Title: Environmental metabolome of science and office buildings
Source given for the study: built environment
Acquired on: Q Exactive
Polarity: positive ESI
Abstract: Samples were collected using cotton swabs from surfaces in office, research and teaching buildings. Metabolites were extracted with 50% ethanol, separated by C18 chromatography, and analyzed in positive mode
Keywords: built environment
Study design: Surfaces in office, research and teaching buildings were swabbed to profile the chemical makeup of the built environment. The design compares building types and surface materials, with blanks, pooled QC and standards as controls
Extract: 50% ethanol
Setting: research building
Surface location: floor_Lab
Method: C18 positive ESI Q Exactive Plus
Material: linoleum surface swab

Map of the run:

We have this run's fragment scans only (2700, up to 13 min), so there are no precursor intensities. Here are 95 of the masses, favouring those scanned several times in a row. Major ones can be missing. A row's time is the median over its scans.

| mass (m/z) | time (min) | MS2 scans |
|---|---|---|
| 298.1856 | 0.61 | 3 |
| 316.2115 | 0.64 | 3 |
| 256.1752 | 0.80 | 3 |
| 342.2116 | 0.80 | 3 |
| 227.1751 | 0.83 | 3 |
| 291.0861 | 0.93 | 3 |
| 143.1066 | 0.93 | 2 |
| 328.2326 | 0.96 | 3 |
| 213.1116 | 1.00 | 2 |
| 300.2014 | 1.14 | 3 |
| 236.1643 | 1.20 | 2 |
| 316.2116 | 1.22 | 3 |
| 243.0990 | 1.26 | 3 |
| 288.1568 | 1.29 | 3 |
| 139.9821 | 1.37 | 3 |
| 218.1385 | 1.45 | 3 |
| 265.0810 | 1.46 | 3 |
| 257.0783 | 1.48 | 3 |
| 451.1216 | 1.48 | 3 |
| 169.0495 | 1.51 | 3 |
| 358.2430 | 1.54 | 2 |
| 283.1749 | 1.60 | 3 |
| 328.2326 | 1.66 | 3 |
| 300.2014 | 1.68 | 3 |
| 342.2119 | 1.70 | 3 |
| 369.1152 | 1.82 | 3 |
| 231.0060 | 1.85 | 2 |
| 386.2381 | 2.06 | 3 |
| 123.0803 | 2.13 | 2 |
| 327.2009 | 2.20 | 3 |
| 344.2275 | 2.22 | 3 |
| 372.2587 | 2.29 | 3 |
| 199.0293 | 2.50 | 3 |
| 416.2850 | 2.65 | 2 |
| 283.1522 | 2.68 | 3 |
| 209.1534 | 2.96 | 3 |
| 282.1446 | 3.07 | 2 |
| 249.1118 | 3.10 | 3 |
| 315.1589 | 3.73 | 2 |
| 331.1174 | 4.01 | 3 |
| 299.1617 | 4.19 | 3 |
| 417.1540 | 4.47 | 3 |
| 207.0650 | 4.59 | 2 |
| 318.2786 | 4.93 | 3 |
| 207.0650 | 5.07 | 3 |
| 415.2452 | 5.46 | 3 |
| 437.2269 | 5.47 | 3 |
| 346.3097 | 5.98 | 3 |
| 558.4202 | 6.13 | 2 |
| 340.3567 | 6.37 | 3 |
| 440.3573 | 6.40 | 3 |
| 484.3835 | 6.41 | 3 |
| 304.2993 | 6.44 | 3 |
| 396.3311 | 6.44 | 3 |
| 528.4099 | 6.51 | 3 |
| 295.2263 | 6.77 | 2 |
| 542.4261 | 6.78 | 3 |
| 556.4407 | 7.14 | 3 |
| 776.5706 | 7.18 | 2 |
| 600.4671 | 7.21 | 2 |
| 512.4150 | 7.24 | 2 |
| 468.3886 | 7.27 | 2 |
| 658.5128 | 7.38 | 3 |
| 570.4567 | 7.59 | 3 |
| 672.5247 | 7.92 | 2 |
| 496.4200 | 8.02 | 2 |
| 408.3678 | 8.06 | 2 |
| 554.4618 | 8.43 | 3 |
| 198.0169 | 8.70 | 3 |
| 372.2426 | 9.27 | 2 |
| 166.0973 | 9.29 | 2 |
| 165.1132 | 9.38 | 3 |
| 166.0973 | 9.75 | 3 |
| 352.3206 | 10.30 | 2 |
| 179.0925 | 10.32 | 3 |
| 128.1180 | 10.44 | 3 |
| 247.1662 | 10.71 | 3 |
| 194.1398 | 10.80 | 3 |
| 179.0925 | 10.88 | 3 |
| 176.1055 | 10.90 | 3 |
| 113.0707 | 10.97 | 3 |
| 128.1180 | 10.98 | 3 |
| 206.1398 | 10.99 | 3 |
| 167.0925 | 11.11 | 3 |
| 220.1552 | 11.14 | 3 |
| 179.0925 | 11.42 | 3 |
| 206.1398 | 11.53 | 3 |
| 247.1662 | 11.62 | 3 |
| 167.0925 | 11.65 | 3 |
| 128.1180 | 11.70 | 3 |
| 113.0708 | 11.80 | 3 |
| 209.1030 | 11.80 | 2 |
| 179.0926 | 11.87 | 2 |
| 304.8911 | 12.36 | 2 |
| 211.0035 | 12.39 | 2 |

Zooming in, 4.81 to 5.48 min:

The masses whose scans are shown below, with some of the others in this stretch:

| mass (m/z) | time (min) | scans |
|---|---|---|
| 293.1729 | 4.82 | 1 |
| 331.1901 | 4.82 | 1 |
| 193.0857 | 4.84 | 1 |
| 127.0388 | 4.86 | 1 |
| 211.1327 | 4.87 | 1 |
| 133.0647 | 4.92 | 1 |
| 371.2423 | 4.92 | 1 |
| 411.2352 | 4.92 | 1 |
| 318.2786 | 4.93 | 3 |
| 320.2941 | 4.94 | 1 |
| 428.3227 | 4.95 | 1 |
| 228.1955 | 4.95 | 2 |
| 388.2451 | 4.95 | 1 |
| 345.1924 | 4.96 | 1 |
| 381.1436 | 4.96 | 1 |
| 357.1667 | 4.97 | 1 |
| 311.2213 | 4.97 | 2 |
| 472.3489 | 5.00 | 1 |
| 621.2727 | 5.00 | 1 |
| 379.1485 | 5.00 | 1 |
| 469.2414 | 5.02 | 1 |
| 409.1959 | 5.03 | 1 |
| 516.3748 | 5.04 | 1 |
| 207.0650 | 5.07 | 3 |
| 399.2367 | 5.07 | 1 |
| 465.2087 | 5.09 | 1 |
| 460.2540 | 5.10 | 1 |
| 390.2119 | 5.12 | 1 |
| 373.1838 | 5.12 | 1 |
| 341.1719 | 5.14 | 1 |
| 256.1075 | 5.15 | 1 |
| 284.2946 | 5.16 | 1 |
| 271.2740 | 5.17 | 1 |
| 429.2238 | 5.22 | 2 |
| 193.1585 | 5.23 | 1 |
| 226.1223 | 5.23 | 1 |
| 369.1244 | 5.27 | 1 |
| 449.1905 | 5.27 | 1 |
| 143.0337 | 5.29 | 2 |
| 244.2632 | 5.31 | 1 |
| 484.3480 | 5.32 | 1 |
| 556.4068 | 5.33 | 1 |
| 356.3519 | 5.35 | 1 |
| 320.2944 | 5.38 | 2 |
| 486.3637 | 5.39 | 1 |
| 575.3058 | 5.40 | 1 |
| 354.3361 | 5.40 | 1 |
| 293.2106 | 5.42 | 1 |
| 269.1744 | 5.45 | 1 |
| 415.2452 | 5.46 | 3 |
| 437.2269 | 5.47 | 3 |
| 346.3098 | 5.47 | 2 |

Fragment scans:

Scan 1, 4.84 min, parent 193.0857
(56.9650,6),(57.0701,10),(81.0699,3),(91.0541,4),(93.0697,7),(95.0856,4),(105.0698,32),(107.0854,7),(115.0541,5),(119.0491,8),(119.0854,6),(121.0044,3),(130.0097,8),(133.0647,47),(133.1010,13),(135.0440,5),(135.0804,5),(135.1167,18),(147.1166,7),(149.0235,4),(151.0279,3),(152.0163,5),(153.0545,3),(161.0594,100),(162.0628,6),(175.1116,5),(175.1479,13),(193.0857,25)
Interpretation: Composition C11H13O3+; not identified further. Estimated probability 1.00.
Assigned peaks:
- 57.0701 C4H9+ loss of C7H4O3
- 93.0697 C7H9+ loss of C4H4O3
- 105.0698 C8H9+ loss of C3H4O3
- 107.0854 C8H11+ loss of C3H2O3
- 115.0541 C9H7+ loss of C2H6O3
- 119.0491 C8H7O+ loss of C3H6O2
- 119.0854 C9H11+ loss of C2H2O3
- 133.0647 C9H9O+ loss of C2H4O2
- 135.0440 C8H7O2+ loss of C3H6O
- 135.0804 C9H11O+ loss of C2H2O2
- 149.0235 C8H5O3+ loss of C3H8
- 161.0594 C10H9O2+ loss of CH4O
- 193.0857 precursor

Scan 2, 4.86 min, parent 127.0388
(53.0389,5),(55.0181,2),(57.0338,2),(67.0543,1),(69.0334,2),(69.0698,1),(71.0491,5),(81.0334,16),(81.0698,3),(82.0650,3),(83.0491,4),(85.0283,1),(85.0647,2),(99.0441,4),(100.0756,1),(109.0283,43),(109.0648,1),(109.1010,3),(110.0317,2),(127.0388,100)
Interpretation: Composition C6H7O3+; not identified further. Estimated probability 1.00.
Assigned peaks:
- 53.0389 C4H5+ loss of C2H2O3
- 55.0181 C3H3O+ loss of C3H4O2
- 57.0338 C3H5O+ loss of C3H2O2
- 69.0334 C4H5O+ loss of C2H2O2
- 71.0491 C4H7O+ loss of C2O2
- 81.0334 C5H5O+ loss of CH2O2
- 83.0491 C5H7O+ loss of CO2
- 99.0441 C5H7O2+ loss of CO
- 109.0283 C6H5O2+ loss of H2O
- 127.0388 precursor

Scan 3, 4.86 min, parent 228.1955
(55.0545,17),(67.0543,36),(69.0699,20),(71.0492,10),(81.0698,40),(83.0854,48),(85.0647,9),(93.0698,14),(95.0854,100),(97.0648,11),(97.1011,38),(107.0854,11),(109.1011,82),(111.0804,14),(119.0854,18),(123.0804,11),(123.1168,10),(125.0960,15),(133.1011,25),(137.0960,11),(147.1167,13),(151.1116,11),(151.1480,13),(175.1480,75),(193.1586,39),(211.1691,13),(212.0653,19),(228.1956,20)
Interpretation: Composition C13H26NO2+; not identified further. Estimated probability 1.00. Class: Fatty Acyls.
Assigned peaks:
- 55.0545 C4H7+ loss of C9H19NO2
- 67.0543 C5H7+ loss of C8H19NO2
- 69.0699 C5H9+ loss of C8H17NO2
- 71.0492 C4H7O+ loss of C9H19NO
- 81.0698 C6H9+ loss of C7H17NO2
- 83.0854 C6H11+ loss of C7H15NO2
- 85.0647 C5H9O+ loss of C8H17NO
- 93.0698 C7H9+
- 95.0854 C7H11+ loss of C6H15NO2
- 97.0648 C6H9O+ loss of C7H17NO
- 97.1011 C7H13+ loss of C6H13NO2
- 107.0854 C8H11+
- 109.1011 C8H13+ loss of C5H13NO2
- 111.0804 C7H11O+ loss of C6H15NO
- 119.0854 C9H11+
- 123.0804 C8H11O+
- 123.1168 C9H15+ loss of C4H11NO2
- 125.0960 C8H13O+ loss of C5H13NO
- 133.1011 C10H13+
- 147.1167 C11H15+
- 151.1116 C10H15O+
- 151.1480 C11H19+ loss of C2H7NO2
- 175.1480 C13H19+ loss of 2 H2O + NH3
- 193.1586 C13H21O+ loss of H2O + NH3
- 211.1691 C13H23O2+ loss of NH3
- 228.1956 precursor

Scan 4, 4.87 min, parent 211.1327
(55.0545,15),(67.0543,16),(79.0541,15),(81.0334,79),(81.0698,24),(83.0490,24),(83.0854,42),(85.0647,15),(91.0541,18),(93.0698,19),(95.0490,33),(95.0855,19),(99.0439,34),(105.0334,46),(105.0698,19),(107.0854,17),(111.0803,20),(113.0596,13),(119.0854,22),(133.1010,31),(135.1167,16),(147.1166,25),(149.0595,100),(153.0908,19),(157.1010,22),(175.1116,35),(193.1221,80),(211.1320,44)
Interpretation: Composition C12H19O3+; not identified further. Estimated probability 1.00.
Assigned peaks:
- 55.0545 C4H7+ loss of C8H12O3
- 67.0543 C5H7+ loss of C7H12O3
- 79.0541 C6H7+ loss of C6H12O3
- 81.0334 C5H5O+ loss of C7H14O2
- 81.0698 C6H9+ loss of C6H10O3
- 83.0490 C5H7O+ loss of C7H12O2
- 83.0854 C6H11+ loss of C6H8O3
- 85.0647 C5H9O+ loss of C7H10O2
- 91.0541 C7H7+ loss of C5H12O3
- 93.0698 C7H9+ loss of C5H10O3
- 95.0490 C6H7O+ loss of C6H12O2
- 95.0855 C7H11+ loss of C5H8O3
- 99.0439 C5H7O2+ loss of C7H12O
- 105.0334 C7H5O+
- 105.0698 C8H9+ loss of C4H10O3
- 107.0854 C8H11+ loss of C4H8O3
- 111.0803 C7H11O+ loss of C5H8O2
- 113.0596 C6H9O2+ loss of C6H10O
- 119.0854 C9H11+ loss of C3H8O3
- 133.1010 C10H13+ loss of C2H6O3
- 135.1167 C10H15+ loss of C2H4O3
- 147.1166 C11H15+ loss of CH2O2 + H2O
- 149.0595 C9H9O2+
- 153.0908 C9H13O2+ loss of C3H6O
- 157.1010 C12H13+ loss of 3 H2O
- 175.1116 C12H15O+ loss of 2 H2O
- 193.1221 C12H17O2+ loss of H2O
- 211.1320 precursor

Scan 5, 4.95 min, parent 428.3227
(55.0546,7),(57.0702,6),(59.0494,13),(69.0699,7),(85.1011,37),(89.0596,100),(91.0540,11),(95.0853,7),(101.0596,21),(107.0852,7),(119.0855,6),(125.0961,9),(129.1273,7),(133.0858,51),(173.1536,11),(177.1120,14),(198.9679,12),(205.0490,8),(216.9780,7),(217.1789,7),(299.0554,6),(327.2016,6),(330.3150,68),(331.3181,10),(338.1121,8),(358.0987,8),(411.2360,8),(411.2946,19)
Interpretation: Fragments with one fitting formula: 173.1536 C10H21O2+, 133.0858 C6H13O3+, 129.1273 C8H17O+, 125.0961 C8H13O+, 119.0855 C9H11+, 107.0852 C8H11+, 101.0596 C5H9O2+, 95.0853 C7H11+, 91.0540 C7H7+, 89.0596 C4H9O2+, 85.1011 C6H13+, 69.0699 C5H9+, 59.0494 C3H7O+, 57.0702 C4H9+, 55.0546 C4H7+. No confident formula. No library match.

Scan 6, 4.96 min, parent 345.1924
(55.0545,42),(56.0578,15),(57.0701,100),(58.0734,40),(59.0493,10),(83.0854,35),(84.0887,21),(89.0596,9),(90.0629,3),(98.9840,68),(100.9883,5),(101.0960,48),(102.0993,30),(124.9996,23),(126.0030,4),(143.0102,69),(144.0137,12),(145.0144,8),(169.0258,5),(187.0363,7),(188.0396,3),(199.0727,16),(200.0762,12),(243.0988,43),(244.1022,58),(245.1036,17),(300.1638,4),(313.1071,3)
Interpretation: Fragments with one fitting formula: 101.0960 C6H13O+, 89.0596 C4H9O2+, 83.0854 C6H11+, 59.0493 C3H7O+, 57.0701 C4H9+, 55.0545 C4H7+. No confident formula. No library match.

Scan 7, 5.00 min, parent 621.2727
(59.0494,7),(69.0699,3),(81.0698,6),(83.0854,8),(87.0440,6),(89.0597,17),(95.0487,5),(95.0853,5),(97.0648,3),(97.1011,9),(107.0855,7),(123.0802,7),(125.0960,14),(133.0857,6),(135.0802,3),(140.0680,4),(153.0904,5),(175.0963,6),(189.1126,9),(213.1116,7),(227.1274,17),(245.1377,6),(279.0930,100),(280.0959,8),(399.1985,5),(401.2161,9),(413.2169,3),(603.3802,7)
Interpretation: Fragments with one fitting formula: 133.0857 C6H13O3+, 125.0960 C8H13O+, 123.0802 C8H11O+, 107.0855 C8H11+, 97.1011 C7H13+, 89.0597 C4H9O2+, 87.0440 C4H7O2+, 83.0854 C6H11+, 81.0698 C6H9+, 59.0494 C3H7O+. No confident formula. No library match.

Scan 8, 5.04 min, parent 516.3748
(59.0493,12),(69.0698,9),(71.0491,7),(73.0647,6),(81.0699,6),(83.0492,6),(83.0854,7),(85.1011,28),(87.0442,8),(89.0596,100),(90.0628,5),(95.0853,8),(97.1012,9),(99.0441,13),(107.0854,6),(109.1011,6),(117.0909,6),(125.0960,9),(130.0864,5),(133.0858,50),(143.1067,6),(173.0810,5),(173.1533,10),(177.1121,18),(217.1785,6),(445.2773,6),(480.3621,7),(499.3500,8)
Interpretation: C24H54NO10+; most likely C24H50O10 as [M+NH4]+. No structure assigned. Estimated probability 0.95. Class: Organooxygen compounds.
Possible structures for C24H50O10 [M+NH4]+ (probability):
- CCCCCCOCCOCCOCCOCCOCCOCCOCCOCCOCCO: 0.24
- something else: 0.76
Assigned peaks:
- 59.0493 C3H7O+
- 69.0698 C5H9+
- 71.0491 C4H7O+
- 73.0647 C4H9O+
- 81.0699 C6H9+
- 83.0492 C5H7O+
- 83.0854 C6H11+
- 85.1011 C6H13+
- 87.0442 C4H7O2+
- 89.0596 C4H9O2+
- 95.0853 C7H11+
- 97.1012 C7H13+
- 99.0441 C5H7O2+
- 107.0854 C8H11+
- 109.1011 C8H13+
- 117.0909 C6H13O2+
- 125.0960 C8H13O+
- 133.0858 C6H13O3+
- 143.1067 C8H15O2+
- 173.0810 C8H13O4+
- 173.1533 C10H21O2+
- 177.1121 C8H17O4+

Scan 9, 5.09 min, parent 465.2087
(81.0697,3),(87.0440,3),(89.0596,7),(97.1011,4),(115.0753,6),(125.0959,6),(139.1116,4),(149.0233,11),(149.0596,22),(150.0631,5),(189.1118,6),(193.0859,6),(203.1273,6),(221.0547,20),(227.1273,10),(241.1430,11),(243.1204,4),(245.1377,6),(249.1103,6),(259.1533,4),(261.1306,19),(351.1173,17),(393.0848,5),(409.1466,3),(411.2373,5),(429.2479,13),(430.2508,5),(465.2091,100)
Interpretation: Tentative composition C22H34NaO9+. Another ion of the same compound would help confirm this. Estimated probability 0.64.
Assigned peaks:
- 81.0697 C6H9+
- 87.0440 C4H7O2+
- 89.0596 C4H9O2+
- 97.1011 C7H13+
- 115.0753 C6H11O2+
- 125.0959 C8H13O+
- 139.1116 C9H15O+
- 149.0233 C8H5O3+
- 149.0596 C9H9O2+
- 189.1118 C9H17O4+
- 193.0859 C11H13O3+
- 203.1273 C10H19O4+
- 227.1273 C12H19O4+
- 241.1430 C13H21O4+
- 243.1204 C10H20NaO5+
- 245.1377 C12H21O5+
- 249.1103 C12H18NaO4+
- 259.1533 C13H23O5+
- 261.1306 C10H22NaO6+
- 409.1466 C18H26NaO9+ loss of C4H8
- 465.2091 precursor

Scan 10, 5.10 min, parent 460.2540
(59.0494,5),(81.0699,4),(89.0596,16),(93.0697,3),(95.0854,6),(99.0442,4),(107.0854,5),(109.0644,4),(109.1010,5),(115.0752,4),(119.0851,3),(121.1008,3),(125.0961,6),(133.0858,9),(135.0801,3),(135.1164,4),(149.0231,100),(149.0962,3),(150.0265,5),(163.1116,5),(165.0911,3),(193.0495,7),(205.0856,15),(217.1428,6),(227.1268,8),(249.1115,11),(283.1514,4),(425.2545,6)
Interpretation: Fragments with one fitting formula: 163.1116 C11H15O+, 133.0858 C6H13O3+, 125.0961 C8H13O+, 107.0854 C8H11+, 95.0854 C7H11+, 89.0596 C4H9O2+, 59.0494 C3H7O+. No confident formula. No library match.

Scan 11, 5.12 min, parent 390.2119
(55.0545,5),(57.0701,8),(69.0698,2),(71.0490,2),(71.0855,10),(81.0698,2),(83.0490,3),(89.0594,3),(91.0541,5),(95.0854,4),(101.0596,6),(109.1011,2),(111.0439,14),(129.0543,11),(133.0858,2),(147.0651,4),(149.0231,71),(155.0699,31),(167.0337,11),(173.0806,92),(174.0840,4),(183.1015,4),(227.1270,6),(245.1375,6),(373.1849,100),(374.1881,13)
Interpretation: C18H32NO8+; most likely C18H28O8 as [M+NH4]+. No structure assigned. Estimated probability 0.95.
Assigned peaks:
- 55.0545 C4H7+
- 57.0701 C4H9+
- 71.0855 C5H11+
- 91.0541 C7H7+
- 101.0596 C5H9O2+
- 111.0439 C6H7O2+
- 129.0543 C6H9O3+
- 147.0651 C6H11O4+
- 149.0231 C8H5O3+
- 155.0699 C8H11O3+
- 167.0337 C8H7O4+
- 173.0806 C8H13O4+
- 183.1015 C10H15O3+
- 227.1270 C12H19O4+ loss of C6H13NO4
- 245.1375 C12H21O5+ loss of C6H11NO3
- 373.1849 C18H29O8+ loss of NH3

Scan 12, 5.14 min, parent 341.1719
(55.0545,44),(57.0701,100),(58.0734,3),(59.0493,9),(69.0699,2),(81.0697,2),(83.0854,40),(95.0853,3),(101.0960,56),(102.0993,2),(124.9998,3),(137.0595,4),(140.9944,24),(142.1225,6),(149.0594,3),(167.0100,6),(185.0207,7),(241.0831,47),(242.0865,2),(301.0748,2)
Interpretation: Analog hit: Bis(2-butoxyethyl) hydrogen phosphate | CCCCOCCOP(=O)(O)OCCOCCCC | [M+H]+ | delta +42.0106 | +C2H2O. 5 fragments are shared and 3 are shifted. Ion C14H30O7P+, neutral C14H29O7P. The link is tentative.
Assigned peaks:
- 55.0545 C4H7+
- 57.0701 C4H9+
- 59.0493 C3H7O+
- 83.0854 C6H11+
- 101.0960 C6H13O+
- 140.9944 C2H6O5P+
- 185.0207 C4H10O6P+ loss of C10H20O
- 241.0831 C8H18O6P+ loss of C6H12O

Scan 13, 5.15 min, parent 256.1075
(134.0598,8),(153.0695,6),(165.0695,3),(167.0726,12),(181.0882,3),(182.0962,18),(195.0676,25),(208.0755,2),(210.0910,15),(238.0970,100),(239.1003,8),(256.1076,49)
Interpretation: C14H14N3O2+; most likely C14H13N3O2 as [M+H]+. No structure assigned. Estimated probability 0.95.
Assigned peaks:
- 134.0598 C8H8NO+ loss of C6H6N2O
- 153.0695 C12H9+ loss of C2H5N3O2
- 167.0726 C12H9N+•
- 182.0962 C13H12N+ loss of CH2N2O2
- 195.0676 C13H9NO+•
- 238.0970 C14H12N3O+ loss of H2O
- 256.1076 precursor

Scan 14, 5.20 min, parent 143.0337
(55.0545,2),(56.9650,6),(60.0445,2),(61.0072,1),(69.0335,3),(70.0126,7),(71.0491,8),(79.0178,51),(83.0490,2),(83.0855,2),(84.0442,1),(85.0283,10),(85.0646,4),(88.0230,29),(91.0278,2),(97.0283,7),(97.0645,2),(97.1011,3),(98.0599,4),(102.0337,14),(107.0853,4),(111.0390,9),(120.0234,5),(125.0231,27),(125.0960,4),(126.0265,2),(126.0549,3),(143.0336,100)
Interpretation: C6H7O4+; most likely C6H6O4 as [M+H]+. No structure assigned. Estimated probability 0.71.
Assigned peaks:
- 69.0335 C4H5O+ loss of C2H2O3
- 71.0491 C4H7O+ loss of C2O3
- 79.0178 C5H3O+ loss of CH2O2 + H2O
- 85.0283 C4H5O2+ loss of C2H2O2
- 97.0283 C5H5O2+ loss of CH2O2
- 125.0231 C6H5O3+ loss of H2O
- 143.0336 precursor

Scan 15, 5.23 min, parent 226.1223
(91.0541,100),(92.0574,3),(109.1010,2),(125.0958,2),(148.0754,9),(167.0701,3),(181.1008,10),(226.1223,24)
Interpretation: Composition C15H16NO+; not identified further. Estimated probability 1.00.
Assigned peaks:
- 91.0541 C7H7+ loss of C8H9NO
- 148.0754 C9H10NO+ loss of C6H6
- 181.1008 C14H13+ loss of CH3NO
- 226.1223 precursor

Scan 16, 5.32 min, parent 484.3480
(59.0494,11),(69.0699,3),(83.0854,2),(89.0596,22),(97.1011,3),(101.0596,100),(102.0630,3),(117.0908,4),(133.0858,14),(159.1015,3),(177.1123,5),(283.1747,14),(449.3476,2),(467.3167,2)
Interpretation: C23H50NO9+; most likely C23H46O9 as [M+NH4]+. No structure assigned. Estimated probability 0.86.
Assigned peaks:
- 59.0494 C3H7O+
- 89.0596 C4H9O2+
- 101.0596 C5H9O2+
- 133.0858 C6H13O3+
- 177.1123 C8H17O4+
- 283.1747 C12H27O7+

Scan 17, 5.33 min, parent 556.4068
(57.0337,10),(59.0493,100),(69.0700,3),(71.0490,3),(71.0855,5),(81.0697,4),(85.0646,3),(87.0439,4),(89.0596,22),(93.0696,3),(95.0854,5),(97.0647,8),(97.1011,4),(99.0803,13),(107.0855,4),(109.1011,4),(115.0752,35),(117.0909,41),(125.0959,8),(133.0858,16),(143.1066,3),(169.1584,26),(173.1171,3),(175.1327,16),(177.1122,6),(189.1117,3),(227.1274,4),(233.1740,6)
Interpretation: C27H58NO10+; most likely C27H54O10 as [M+NH4]+. No structure assigned. Estimated probability 0.89. Class: Organooxygen compounds.
Possible structures for C27H54O10 [M+NH4]+ (probability):
- CC(O)COC(C)COC(C)COC(C)COC(C)COC(C)COC(C)COC(C)COCC1CO1 (in silico): 0.11
- CC(CO)OCC(C)OCC(C)OCC(C)OCC(C)OCC(C)OCC(C)OCC(C)OCC1CO1 (in silico): 0.03
- something else: 0.86
Assigned peaks:
- 57.0337 C3H5O+
- 59.0493 C3H7O+
- 71.0855 C5H11+
- 89.0596 C4H9O2+
- 95.0854 C7H11+
- 97.0647 C6H9O+
- 99.0803 C6H11O+
- 107.0855 C8H11+
- 115.0752 C6H11O2+
- 117.0909 C6H13O2+
- 125.0959 C8H13O+
- 133.0858 C6H13O3+
- 169.1584 C11H21O+
- 175.1327 C9H19O3+
- 177.1122 C8H17O4+
- 233.1740 C12H25O4+

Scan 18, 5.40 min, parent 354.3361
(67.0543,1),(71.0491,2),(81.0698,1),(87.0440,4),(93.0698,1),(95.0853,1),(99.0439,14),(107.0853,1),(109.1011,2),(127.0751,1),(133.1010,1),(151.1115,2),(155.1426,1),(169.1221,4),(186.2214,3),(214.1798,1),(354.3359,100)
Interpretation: Tentative composition C22H44NO2+. Estimated probability 0.59.
Assigned peaks:
- 67.0543 C5H7+
- 71.0491 C4H7O+
- 81.0698 C6H9+
- 87.0440 C4H7O2+
- 93.0698 C7H9+
- 95.0853 C7H11+
- 99.0439 C5H7O2+
- 109.1011 C8H13+
- 127.0751 C7H11O2+
- 151.1115 C10H15O+
- 155.1426 C10H19O+ loss of C12H25NO
- 169.1221 C10H17O2+ loss of C12H27N
- 186.2214 C12H28N+ loss of C10H16O2
- 214.1798 C12H24NO2+ loss of C10H20
- 354.3359 precursor

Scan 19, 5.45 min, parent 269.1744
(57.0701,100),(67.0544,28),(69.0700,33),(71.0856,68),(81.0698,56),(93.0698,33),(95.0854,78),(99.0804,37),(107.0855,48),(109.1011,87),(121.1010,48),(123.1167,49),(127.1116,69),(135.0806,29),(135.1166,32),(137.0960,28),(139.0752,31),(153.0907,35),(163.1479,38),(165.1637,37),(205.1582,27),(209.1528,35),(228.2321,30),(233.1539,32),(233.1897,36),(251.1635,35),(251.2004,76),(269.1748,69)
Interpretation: Composition C15H25O4+; not identified further. Estimated probability 1.00.
Assigned peaks:
- 57.0701 C4H9+
- 67.0544 C5H7+
- 69.0700 C5H9+
- 71.0856 C5H11+ loss of C10H14O4
- 81.0698 C6H9+ loss of C9H16O4
- 93.0698 C7H9+ loss of C8H16O4
- 95.0854 C7H11+ loss of C8H14O4
- 99.0804 C6H11O+ loss of C9H14O3
- 107.0855 C8H11+ loss of C7H14O4
- 109.1011 C8H13+ loss of C7H12O4
- 121.1010 C9H13+ loss of C6H12O4
- 123.1167 C9H15+ loss of C6H10O4
- 127.1116 C8H15O+ loss of C7H10O3
- 135.0806 C9H11O+ loss of C6H14O3
- 135.1166 C10H15+ loss of C5H10O4
- 137.0960 C9H13O+ loss of C6H12O3
- 139.0752 C8H11O2+ loss of C7H14O2
- 153.0907 C9H13O2+ loss of C6H12O2
- 163.1479 C12H19+ loss of C3H6O4
- 165.1637 C12H21+ loss of C3H4O4
- 205.1582 C14H21O+ loss of CH2O2 + H2O
- 209.1528 C13H21O2+ loss of C2H4O2
- 233.1539 C15H21O2+ loss of 2 H2O
- 251.1635 C15H23O3+ loss of H2O
- 269.1748 precursor

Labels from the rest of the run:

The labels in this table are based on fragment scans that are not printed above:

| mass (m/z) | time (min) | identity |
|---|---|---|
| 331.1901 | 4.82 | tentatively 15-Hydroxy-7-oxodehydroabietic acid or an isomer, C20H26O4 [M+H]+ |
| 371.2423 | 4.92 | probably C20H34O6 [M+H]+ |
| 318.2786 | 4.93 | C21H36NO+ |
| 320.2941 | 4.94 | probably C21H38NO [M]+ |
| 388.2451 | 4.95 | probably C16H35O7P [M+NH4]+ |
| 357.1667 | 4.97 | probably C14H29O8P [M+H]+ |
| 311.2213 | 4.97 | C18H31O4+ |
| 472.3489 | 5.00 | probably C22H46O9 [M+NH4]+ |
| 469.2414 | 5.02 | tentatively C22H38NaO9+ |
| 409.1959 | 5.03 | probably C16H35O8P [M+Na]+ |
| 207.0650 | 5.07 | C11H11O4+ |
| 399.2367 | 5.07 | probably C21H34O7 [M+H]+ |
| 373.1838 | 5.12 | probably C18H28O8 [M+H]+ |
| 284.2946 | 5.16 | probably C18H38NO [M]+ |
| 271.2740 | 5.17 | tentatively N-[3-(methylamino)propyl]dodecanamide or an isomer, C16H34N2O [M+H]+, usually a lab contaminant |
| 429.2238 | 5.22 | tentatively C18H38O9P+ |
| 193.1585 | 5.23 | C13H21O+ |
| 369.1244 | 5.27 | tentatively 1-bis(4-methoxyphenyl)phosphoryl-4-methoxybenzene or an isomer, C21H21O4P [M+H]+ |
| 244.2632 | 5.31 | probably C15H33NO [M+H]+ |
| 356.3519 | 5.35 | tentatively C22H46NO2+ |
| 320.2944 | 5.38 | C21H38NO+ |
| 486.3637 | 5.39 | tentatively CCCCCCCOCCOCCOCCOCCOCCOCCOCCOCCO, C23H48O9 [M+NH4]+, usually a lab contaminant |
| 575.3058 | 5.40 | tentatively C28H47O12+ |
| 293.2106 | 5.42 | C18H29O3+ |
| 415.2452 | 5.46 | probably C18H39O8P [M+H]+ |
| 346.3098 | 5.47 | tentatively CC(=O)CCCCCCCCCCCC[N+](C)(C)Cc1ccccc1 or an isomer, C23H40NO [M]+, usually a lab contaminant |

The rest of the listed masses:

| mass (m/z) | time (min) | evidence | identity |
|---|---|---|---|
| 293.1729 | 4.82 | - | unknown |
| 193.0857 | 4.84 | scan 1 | C11H13O3+ |
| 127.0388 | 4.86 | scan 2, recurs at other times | C6H7O3+ (perhaps background, or a peak's tail) |
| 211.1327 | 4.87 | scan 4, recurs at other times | C12H19O3+ (perhaps background, or a peak's tail) |
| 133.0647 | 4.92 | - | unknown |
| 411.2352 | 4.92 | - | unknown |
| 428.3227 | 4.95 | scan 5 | unknown |
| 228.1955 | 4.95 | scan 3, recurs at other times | C13H26NO2+ (perhaps background, or a peak's tail) |
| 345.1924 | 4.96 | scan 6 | unknown |
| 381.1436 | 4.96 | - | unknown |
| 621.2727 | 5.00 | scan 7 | unknown |
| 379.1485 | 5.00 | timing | probably [M+Na]+ of the molecule that gives 357.1667 (C14H29O8P) |
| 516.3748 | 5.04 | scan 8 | probably C24H50O10 [M+NH4]+ |
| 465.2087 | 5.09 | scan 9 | tentatively C22H34NaO9+ |
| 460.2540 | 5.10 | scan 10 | unknown |
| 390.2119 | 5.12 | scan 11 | probably C18H28O8 [M+NH4]+ |
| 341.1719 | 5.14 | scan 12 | probably C14H29O7P [M+H]+ |
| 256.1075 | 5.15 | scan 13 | probably C14H13N3O2 [M+H]+ |
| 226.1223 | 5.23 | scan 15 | C15H16NO+ |
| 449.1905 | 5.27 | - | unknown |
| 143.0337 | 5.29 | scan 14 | probably C6H6O4 [M+H]+ |
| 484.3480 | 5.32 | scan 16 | probably C23H46O9 [M+NH4]+ |
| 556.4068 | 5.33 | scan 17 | probably C27H54O10 [M+NH4]+ |
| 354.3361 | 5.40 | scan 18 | tentatively C22H44NO2+ |
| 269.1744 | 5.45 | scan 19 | C15H25O4+ |
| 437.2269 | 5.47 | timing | probably [M+Na]+ of the molecule that gives 415.2452 (C18H39O8P) |

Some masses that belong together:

- At 4.97 min, 2 masses probably come from one molecule, C14H29O8P: 357.1667 [M+H]+ and 379.1485 [M+Na]+.
- At 5.46 min, 2 masses probably come from one molecule, C18H39O8P: 415.2452 [M+H]+ and 437.2269 [M+Na]+.